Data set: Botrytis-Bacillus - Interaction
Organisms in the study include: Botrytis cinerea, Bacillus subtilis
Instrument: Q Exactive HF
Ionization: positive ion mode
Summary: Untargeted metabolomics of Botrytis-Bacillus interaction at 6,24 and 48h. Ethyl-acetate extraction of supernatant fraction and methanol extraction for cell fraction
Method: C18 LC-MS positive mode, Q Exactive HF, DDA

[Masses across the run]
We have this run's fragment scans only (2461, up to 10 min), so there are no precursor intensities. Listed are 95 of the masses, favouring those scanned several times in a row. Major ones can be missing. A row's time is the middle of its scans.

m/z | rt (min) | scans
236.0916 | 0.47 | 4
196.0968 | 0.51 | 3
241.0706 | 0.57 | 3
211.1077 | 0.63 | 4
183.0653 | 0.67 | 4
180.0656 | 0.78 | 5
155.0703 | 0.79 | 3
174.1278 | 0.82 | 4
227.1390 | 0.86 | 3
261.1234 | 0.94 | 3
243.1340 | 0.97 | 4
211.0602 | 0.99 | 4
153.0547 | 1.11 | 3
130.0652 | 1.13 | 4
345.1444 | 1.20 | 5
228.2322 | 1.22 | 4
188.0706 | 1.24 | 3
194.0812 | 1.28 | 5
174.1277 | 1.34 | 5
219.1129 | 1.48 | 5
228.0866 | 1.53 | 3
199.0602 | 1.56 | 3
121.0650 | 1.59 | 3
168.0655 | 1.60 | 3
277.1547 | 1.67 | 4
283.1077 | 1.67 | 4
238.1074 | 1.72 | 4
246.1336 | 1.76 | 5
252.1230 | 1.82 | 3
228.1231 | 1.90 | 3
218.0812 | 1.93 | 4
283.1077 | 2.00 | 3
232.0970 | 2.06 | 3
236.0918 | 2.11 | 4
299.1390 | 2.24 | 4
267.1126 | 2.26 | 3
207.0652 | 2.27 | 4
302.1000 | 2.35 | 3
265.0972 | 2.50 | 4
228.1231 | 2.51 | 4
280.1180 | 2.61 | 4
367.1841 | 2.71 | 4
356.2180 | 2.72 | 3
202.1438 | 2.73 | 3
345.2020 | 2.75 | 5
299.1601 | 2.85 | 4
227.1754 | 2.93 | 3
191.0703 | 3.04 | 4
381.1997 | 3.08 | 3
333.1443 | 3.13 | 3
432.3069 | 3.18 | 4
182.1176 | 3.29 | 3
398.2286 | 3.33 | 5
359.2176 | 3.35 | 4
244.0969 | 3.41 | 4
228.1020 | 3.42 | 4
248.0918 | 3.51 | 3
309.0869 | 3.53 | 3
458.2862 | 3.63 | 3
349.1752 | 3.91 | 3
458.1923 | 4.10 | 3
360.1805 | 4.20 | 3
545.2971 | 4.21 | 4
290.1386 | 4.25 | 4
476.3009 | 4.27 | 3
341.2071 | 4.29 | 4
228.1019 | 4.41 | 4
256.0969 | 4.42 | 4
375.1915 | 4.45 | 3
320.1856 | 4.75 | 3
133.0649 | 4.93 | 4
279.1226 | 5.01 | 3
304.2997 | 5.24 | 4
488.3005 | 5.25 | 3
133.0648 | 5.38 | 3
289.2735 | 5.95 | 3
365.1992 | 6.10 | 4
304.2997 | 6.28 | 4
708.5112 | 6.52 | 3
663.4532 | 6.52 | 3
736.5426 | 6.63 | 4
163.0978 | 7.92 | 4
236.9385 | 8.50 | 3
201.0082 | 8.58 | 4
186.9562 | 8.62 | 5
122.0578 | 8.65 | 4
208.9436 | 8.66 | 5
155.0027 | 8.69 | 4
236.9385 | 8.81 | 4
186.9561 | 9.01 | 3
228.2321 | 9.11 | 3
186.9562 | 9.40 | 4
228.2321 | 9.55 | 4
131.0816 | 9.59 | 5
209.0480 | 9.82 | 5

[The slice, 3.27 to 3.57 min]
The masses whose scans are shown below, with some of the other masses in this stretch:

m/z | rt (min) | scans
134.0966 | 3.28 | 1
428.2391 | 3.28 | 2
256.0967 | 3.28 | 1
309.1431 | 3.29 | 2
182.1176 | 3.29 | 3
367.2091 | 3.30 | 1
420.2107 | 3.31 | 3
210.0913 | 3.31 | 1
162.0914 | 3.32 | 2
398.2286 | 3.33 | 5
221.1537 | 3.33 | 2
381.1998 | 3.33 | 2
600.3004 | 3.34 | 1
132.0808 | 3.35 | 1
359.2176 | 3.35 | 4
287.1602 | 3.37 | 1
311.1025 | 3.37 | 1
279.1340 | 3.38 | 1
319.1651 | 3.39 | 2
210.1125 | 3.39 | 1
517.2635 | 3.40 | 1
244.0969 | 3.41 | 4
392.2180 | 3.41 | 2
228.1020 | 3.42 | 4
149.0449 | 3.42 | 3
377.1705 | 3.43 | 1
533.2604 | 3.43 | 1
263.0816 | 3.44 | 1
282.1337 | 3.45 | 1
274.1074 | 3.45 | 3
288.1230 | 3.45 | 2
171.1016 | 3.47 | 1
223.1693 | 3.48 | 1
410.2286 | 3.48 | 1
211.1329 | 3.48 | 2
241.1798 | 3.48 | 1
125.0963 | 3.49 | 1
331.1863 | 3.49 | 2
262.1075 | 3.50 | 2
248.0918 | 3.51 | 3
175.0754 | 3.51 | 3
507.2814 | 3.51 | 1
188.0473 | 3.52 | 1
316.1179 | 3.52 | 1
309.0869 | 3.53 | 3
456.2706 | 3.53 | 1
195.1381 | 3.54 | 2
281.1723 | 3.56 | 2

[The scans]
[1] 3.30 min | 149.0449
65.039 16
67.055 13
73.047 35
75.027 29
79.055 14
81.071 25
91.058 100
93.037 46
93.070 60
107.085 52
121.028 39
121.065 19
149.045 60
Fragments with one fitting formula: 79.055 C6H7+.

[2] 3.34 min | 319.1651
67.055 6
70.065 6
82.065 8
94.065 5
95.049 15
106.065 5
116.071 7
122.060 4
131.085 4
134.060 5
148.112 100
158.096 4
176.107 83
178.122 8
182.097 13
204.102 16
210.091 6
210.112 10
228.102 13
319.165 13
Tentative formulas, best first: C17H23N2O4+ 0.61. Under C17H23N2O4+: fragments: 228.102 C14H14NO2+, 210.112 C11H16NO3+, 204.102 C12H14NO2+, 182.097 C13H12N+, 178.122 C11H16NO+, 176.107 C11H14NO+, 158.096 C11H12N+, 148.112 C10H14N+, 134.060 C8H8NO+, 131.085 C10H11+, 122.060 C7H8NO+, 116.071 C5H10NO2+, 106.065 C7H8N+, 95.049 C6H7O+, 94.065 C6H8N+, 82.065 C5H8N+, 70.065 C4H8N+, 67.055 C5H7+. Precursor loses C3H9NO2 to 228.102.

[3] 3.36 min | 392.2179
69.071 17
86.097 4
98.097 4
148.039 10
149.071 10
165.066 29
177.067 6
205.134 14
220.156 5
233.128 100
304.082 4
Best ion formula, uncertain: C20H30N3O5+. Confidence 0.77. Class: Carboxylic acids and derivatives.
Fragment ions:
233.128: C13H17N2O2+
205.134: C12H17N2O+
177.067: C9H9N2O2+
165.066: C8H9N2O2+
149.071: C8H9N2O+
148.039: C8H6NO2+
98.097: C6H12N+
86.097: C5H12N+
69.071: C5H9+

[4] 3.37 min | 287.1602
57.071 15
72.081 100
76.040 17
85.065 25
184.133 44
Ion C13H23N2O5+, likely [M+H]+ of C13H22N2O5; structure open. Confidence 0.99.
Fragment ions:
184.133: C10H18NO2+
85.065: C5H9O+
76.040: C2H6NO2+
72.081: C4H10N+
57.071: C4H9+

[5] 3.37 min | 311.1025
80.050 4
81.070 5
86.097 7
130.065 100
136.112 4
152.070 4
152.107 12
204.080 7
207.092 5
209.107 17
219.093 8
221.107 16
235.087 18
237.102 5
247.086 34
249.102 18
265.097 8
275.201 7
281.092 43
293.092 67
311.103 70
Ion C17H15N2O4+, likely [M+H]+ of C17H14N2O4; structure open. Confidence 0.74.
Fragment ions:
311.103: C17H15N2O4+ precursor
293.092: C17H13N2O3+ loss of H2O
281.092: C16H13N2O3+ loss of CH2O
265.097: C16H13N2O2+ loss of CH2O2
249.102: C16H13N2O+ loss of CH2O3
247.086: C16H11N2O+ loss of CH2O2 + H2O
237.102: C15H13N2O+ loss of C2H2O3
235.087: C15H11N2O+ loss of C2H4O3
221.107: C15H13N2+ loss of C2H2O4
219.093: C15H11N2+ loss of C2H4O4
209.107: C14H13N2+
207.092: C14H11N2+
152.070: C8H10NO2+
130.065: C9H8N+
81.070: C6H9+
80.050: C5H6N+

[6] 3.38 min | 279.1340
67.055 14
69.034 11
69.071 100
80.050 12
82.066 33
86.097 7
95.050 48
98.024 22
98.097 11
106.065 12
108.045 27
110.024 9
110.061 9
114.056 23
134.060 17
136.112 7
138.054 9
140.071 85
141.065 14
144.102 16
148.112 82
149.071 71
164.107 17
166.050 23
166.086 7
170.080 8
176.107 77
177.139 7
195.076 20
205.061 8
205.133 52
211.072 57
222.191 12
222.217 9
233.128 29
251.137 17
Best ion formula, uncertain: C14H19N2O4+. Confidence 0.89.
Fragment ions:
211.072: C9H11N2O4+ loss of C5H8
205.133: C12H17N2O+ loss of C2H2O3
205.061: C10H9N2O3+ loss of C4H10O
177.139: C11H17N2+
176.107: C11H14NO+
166.086: C9H12NO2+
166.050: C8H8NO3+
164.107: C10H14NO+
149.071: C8H9N2O+
148.112: C10H14N+
144.102: C7H14NO2+
141.065: C6H9N2O2+
140.071: C7H10NO2+
136.112: C9H14N+
134.060: C8H8NO+
114.056: C5H8NO2+
110.061: C6H8NO+
110.024: C5H4NO2+
108.045: C6H6NO+
106.065: C7H8N+
98.097: C6H12N+
98.024: C4H4NO2+
95.050: C6H7O+
86.097: C5H12N+
82.066: C5H8N+
80.050: C5H6N+
69.071: C5H9+
69.034: C4H5O+
67.055: C5H7+

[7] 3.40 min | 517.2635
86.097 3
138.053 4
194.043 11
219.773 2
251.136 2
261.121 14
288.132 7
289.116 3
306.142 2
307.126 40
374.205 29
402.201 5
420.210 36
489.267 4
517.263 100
Ion C24H38N4NaO7+, likely [M+Na]+ of C24H38N4O7; structure open. Confidence 0.95.
Fragment ions:
517.263: C24H38N4NaO7+ precursor
420.210: C19H31N3NaO6+ loss of C5H7NO
402.201: C19H29N3NaO5+
374.205: C18H29N3NaO4+
289.116: C13H18N2NaO4+
288.132: C13H19N3NaO3+
194.043: C7H9NNaO4+
138.053: C5H9NNaO2+
86.097: C5H12N+

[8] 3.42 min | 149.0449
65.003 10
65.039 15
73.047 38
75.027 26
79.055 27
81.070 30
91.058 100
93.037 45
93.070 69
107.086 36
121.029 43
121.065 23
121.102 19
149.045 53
Best ion formula, uncertain: C5H9O5+. This scan alone may not settle the call. Some main peaks are unassigned, so the spectrum may be mixed.

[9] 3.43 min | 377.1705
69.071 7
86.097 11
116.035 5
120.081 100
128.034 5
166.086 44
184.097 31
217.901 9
Ion C19H25N2O6+, likely [M+H]+ of C19H24N2O6; structure open. Confidence 0.99.
Possible structures for C19H24N2O6 [M+H]+ (probability):
CCC(C)C(NC(=O)C=CC(=O)O)C(=O)NC(Cc1ccccc1)C(=O)O (in silico) 0.10
not listed 0.90
Fragment ions:
184.097: C9H14NO3+
166.086: C9H12NO2+
128.034: C5H6NO3+
120.081: C8H10N+
116.035: C4H6NO3+
86.097: C5H12N+
69.071: C5H9+

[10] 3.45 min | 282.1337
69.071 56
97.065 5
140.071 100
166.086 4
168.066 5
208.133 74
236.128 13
Ion C14H20NO5+, likely [M+H]+ of C14H19NO5; structure open. Confidence 0.89.
Possible structures for C14H19NO5 [M+H]+ (probability):
CCC(C)C(C(=O)O)N1C(=O)C2C3CCC(O3)C2C1=O 0.18
CC(C)CC(C(=O)O)N1C(=O)C2C3CCC(O3)C2C1=O 0.06
not listed 0.76
Fragment ions:
236.128: C13H18NO3+ loss of CH2O2
208.133: C12H18NO2+ loss of C2H2O3
168.066: C8H10NO3+
166.086: C9H12NO2+
140.071: C7H10NO2+
97.065: C6H9O+
69.071: C5H9+

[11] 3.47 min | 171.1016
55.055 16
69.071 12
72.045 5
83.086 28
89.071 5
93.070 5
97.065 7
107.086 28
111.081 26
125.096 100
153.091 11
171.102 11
Composition C9H15O3+; not identified further. Confidence 1.00.
Fragment ions:
171.102: C9H15O3+ precursor
153.091: C9H13O2+ loss of H2O
125.096: C8H13O+ loss of CH2O2
111.081: C7H11O+ loss of C2H4O2
107.086: C8H11+ loss of CH2O2 + H2O
97.065: C6H9O+ loss of C3H6O2
93.070: C7H9+ loss of C2H6O3
83.086: C6H11+ loss of C3H4O3
69.071: C5H9+
55.055: C4H7+

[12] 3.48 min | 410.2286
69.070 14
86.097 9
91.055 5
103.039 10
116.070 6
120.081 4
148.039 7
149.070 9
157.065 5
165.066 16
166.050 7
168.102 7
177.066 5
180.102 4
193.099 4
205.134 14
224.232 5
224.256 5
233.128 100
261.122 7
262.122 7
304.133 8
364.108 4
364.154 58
Composition C20H32N3O6+; not identified further. Another ion of the same compound would help confirm this. Confidence 0.90.
Fragment ions:
262.122: C18H16NO+
233.128: C13H17N2O2+
205.134: C12H17N2O+
180.102: C10H14NO2+
177.066: C9H9N2O2+
168.102: C9H14NO2+
166.050: C8H8NO3+
165.066: C8H9N2O2+
157.065: C11H9O+
149.070: C8H9N2O+
148.039: C8H6NO2+
120.081: C8H10N+
116.070: C5H10NO2+
103.039: C4H7O3+
91.055: C7H7+
86.097: C5H12N+
69.070: C5H9+

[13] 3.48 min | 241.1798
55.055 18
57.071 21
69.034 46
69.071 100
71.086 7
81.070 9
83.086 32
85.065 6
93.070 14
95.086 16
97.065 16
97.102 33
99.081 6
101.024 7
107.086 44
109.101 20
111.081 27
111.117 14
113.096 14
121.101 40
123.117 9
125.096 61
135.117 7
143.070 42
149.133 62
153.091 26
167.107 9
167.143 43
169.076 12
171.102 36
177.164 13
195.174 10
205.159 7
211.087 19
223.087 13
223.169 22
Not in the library, but it fragments like FA 14:1 offset by +13.9793 = +O -H2. Ion C14H25O3+, neutral C14H24O3. Treat the relationship as a lead only.
Fragment ions:
223.169: C14H23O2+ loss of H2O
205.159: C14H21O+ loss of 2 H2O
167.107: C10H15O2+ loss of C4H10O
153.091: C9H13O2+ loss of C5H12O
149.133: C11H17+ loss of C3H8O3
135.117: C10H15+
125.096: C8H13O+
123.117: C9H15+
121.101: C9H13+
113.096: C7H13O+
111.117: C8H15+
111.081: C7H11O+
109.101: C8H13+
107.086: C8H11+
99.081: C6H11O+
97.102: C7H13+
97.065: C6H9O+
95.086: C7H11+
93.070: C7H9+
85.065: C5H9O+
83.086: C6H11+
81.070: C6H9+
71.086: C5H11+
69.071: C5H9+
69.034: C4H5O+
57.071: C4H9+
55.055: C4H7+

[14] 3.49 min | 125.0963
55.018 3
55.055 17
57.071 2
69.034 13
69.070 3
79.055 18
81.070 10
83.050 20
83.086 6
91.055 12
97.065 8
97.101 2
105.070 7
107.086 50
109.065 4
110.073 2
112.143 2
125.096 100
Composition C8H13O+; not identified further. Confidence 1.00.
Fragment ions:
125.096: C8H13O+ precursor
109.065: C7H9O+ loss of CH4
107.086: C8H11+ loss of H2O
97.101: C7H13+ loss of CO
97.065: C6H9O+ loss of C2H4
91.055: C7H7+
83.086: C6H11+ loss of C2H2O
83.050: C5H7O+ loss of C3H6
81.070: C6H9+ loss of C2H4O
79.055: C6H7+ loss of C2H6O
69.070: C5H9+ loss of C3H4O
69.034: C4H5O+ loss of C4H8
57.071: C4H9+ loss of C4H4O
55.055: C4H7+ loss of C4H6O
55.018: C3H3O+ loss of C5H10

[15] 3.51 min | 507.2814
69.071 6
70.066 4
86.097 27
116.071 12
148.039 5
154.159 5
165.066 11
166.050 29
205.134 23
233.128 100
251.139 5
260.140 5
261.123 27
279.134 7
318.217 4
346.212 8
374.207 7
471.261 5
Composition C25H39N4O7+; not identified further. Another ion of the same compound would help confirm this. Confidence 0.95.
Fragment ions:
471.261: C25H35N4O5+ loss of 2 H2O
279.134: C14H19N2O4+
261.123: C14H17N2O3+
260.140: C14H18N3O2+
233.128: C13H17N2O2+
205.134: C12H17N2O+
166.050: C8H8NO3+
165.066: C8H9N2O2+
154.159: C10H20N+
148.039: C8H6NO2+
116.071: C5H10NO2+
86.097: C5H12N+
70.066: C4H8N+
69.071: C5H9+

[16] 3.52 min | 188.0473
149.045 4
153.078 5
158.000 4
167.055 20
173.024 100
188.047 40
Composition C8H11ClNO2+; not identified further. Possibly formed in the source. Confidence 0.94.
Fragment ions:
188.047: C8H11ClNO2+ precursor
173.024: C7H8ClNO2+•
158.000: C6H5ClNO2+ loss of C2H6

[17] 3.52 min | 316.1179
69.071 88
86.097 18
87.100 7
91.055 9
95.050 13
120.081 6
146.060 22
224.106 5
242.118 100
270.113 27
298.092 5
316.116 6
Ion C17H18NO5+, likely [M+H]+ of C17H17NO5; structure open. Confidence 0.81.
Possible structures for C17H17NO5 [M+H]+ (probability):
O=C(O)C(Cc1ccccc1)N1C(=O)C2C3CCC(O3)C2C1=O 0.34
CC1(C)C2CCC1(C(=O)Nc1ccc3c(c1)OCO3)C(=O)C2=O 0.06
not listed 0.60
Fragment ions:
316.116: C17H18NO5+ precursor
270.113: C16H16NO3+ loss of CH2O2
242.118: C15H16NO2+ loss of C2H2O3
146.060: C9H8NO+
120.081: C8H10N+
95.050: C6H7O+
91.055: C7H7+
86.097: C5H12N+
69.071: C5H9+

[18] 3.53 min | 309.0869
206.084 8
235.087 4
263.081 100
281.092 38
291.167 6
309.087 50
Composition C17H13N2O4+; not identified further. Possibly formed in the source. Confidence 1.00.
Fragment ions:
309.087: C17H13N2O4+ precursor
281.092: C16H13N2O3+ loss of CO
263.081: C16H11N2O2+ loss of CH2O2
235.087: C15H11N2O+ loss of C2H2O3

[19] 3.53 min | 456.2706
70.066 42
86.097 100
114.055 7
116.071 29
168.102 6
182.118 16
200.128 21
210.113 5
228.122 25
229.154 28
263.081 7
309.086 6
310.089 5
Ion C22H38N3O7+, likely [M+H]+ of C22H37N3O7; structure open. Confidence 0.98. Class: Carboxylic acids and derivatives.
Fragment ions:
229.154: C11H21N2O3+
210.113: C11H16NO3+
200.128: C10H18NO3+
182.118: C10H16NO2+
168.102: C9H14NO2+
116.071: C5H10NO2+
114.055: C5H8NO2+
86.097: C5H12N+
70.066: C4H8N+

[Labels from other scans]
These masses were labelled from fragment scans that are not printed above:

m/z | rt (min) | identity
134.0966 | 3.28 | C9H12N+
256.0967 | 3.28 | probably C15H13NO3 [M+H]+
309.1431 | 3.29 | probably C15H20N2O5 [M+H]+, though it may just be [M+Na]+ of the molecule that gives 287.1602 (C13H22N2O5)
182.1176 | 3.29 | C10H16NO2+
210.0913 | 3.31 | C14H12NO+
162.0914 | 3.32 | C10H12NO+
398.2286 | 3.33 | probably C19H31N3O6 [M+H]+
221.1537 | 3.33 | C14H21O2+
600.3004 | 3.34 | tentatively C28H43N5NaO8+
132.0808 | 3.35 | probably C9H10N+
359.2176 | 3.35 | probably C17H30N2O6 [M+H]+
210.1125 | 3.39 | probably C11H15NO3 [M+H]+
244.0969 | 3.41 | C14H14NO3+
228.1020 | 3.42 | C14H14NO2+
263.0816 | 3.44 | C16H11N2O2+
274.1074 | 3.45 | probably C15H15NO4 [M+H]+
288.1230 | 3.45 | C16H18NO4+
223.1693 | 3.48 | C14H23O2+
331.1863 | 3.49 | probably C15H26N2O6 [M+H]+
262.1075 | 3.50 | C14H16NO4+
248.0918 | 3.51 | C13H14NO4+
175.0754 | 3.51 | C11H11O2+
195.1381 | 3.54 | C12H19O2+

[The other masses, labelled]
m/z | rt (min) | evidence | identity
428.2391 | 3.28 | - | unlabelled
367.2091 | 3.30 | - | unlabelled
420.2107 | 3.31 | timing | probably [M+Na]+ of the molecule that gives 398.2286 (C19H31N3O6)
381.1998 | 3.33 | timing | probably [M+Na]+ of the molecule that gives 359.2176 (C17H30N2O6)
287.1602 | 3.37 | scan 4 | probably C13H22N2O5 [M+H]+
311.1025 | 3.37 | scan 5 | probably C17H14N2O4 [M+H]+
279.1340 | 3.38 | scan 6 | tentatively C14H19N2O4+
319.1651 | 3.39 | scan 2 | unlabelled
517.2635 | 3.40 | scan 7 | probably C24H38N4O7 [M+Na]+
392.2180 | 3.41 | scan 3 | tentatively C20H30N3O5+
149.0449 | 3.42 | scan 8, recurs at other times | tentatively C5H9O5+ (the spectrum may be mixed) (perhaps background, or a peak's tail)
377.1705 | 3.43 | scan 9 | probably C19H24N2O6 [M+H]+
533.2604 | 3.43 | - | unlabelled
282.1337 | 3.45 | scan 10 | probably C14H19NO5 [M+H]+
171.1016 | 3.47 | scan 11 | C9H15O3+
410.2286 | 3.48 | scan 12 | probably C20H32N3O6+
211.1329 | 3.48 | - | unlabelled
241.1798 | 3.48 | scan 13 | C14H25O3+
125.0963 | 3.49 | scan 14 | C8H13O+
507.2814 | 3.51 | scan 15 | probably C25H39N4O7+
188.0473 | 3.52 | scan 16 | probably C8H11ClNO2+
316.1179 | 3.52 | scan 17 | probably C17H17NO5 [M+H]+
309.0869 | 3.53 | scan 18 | C17H13N2O4+
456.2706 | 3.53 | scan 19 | probably C22H37N3O7 [M+H]+
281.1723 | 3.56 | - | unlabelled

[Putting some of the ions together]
- At 3.33 min, 2 masses probably come from one molecule, C19H31N3O6: 398.2286 [M+H]+ and 420.2107 [M+Na]+.
- At 3.35 min, 2 masses probably come from one molecule, C17H30N2O6: 359.2176 [M+H]+ and 381.1998 [M+Na]+.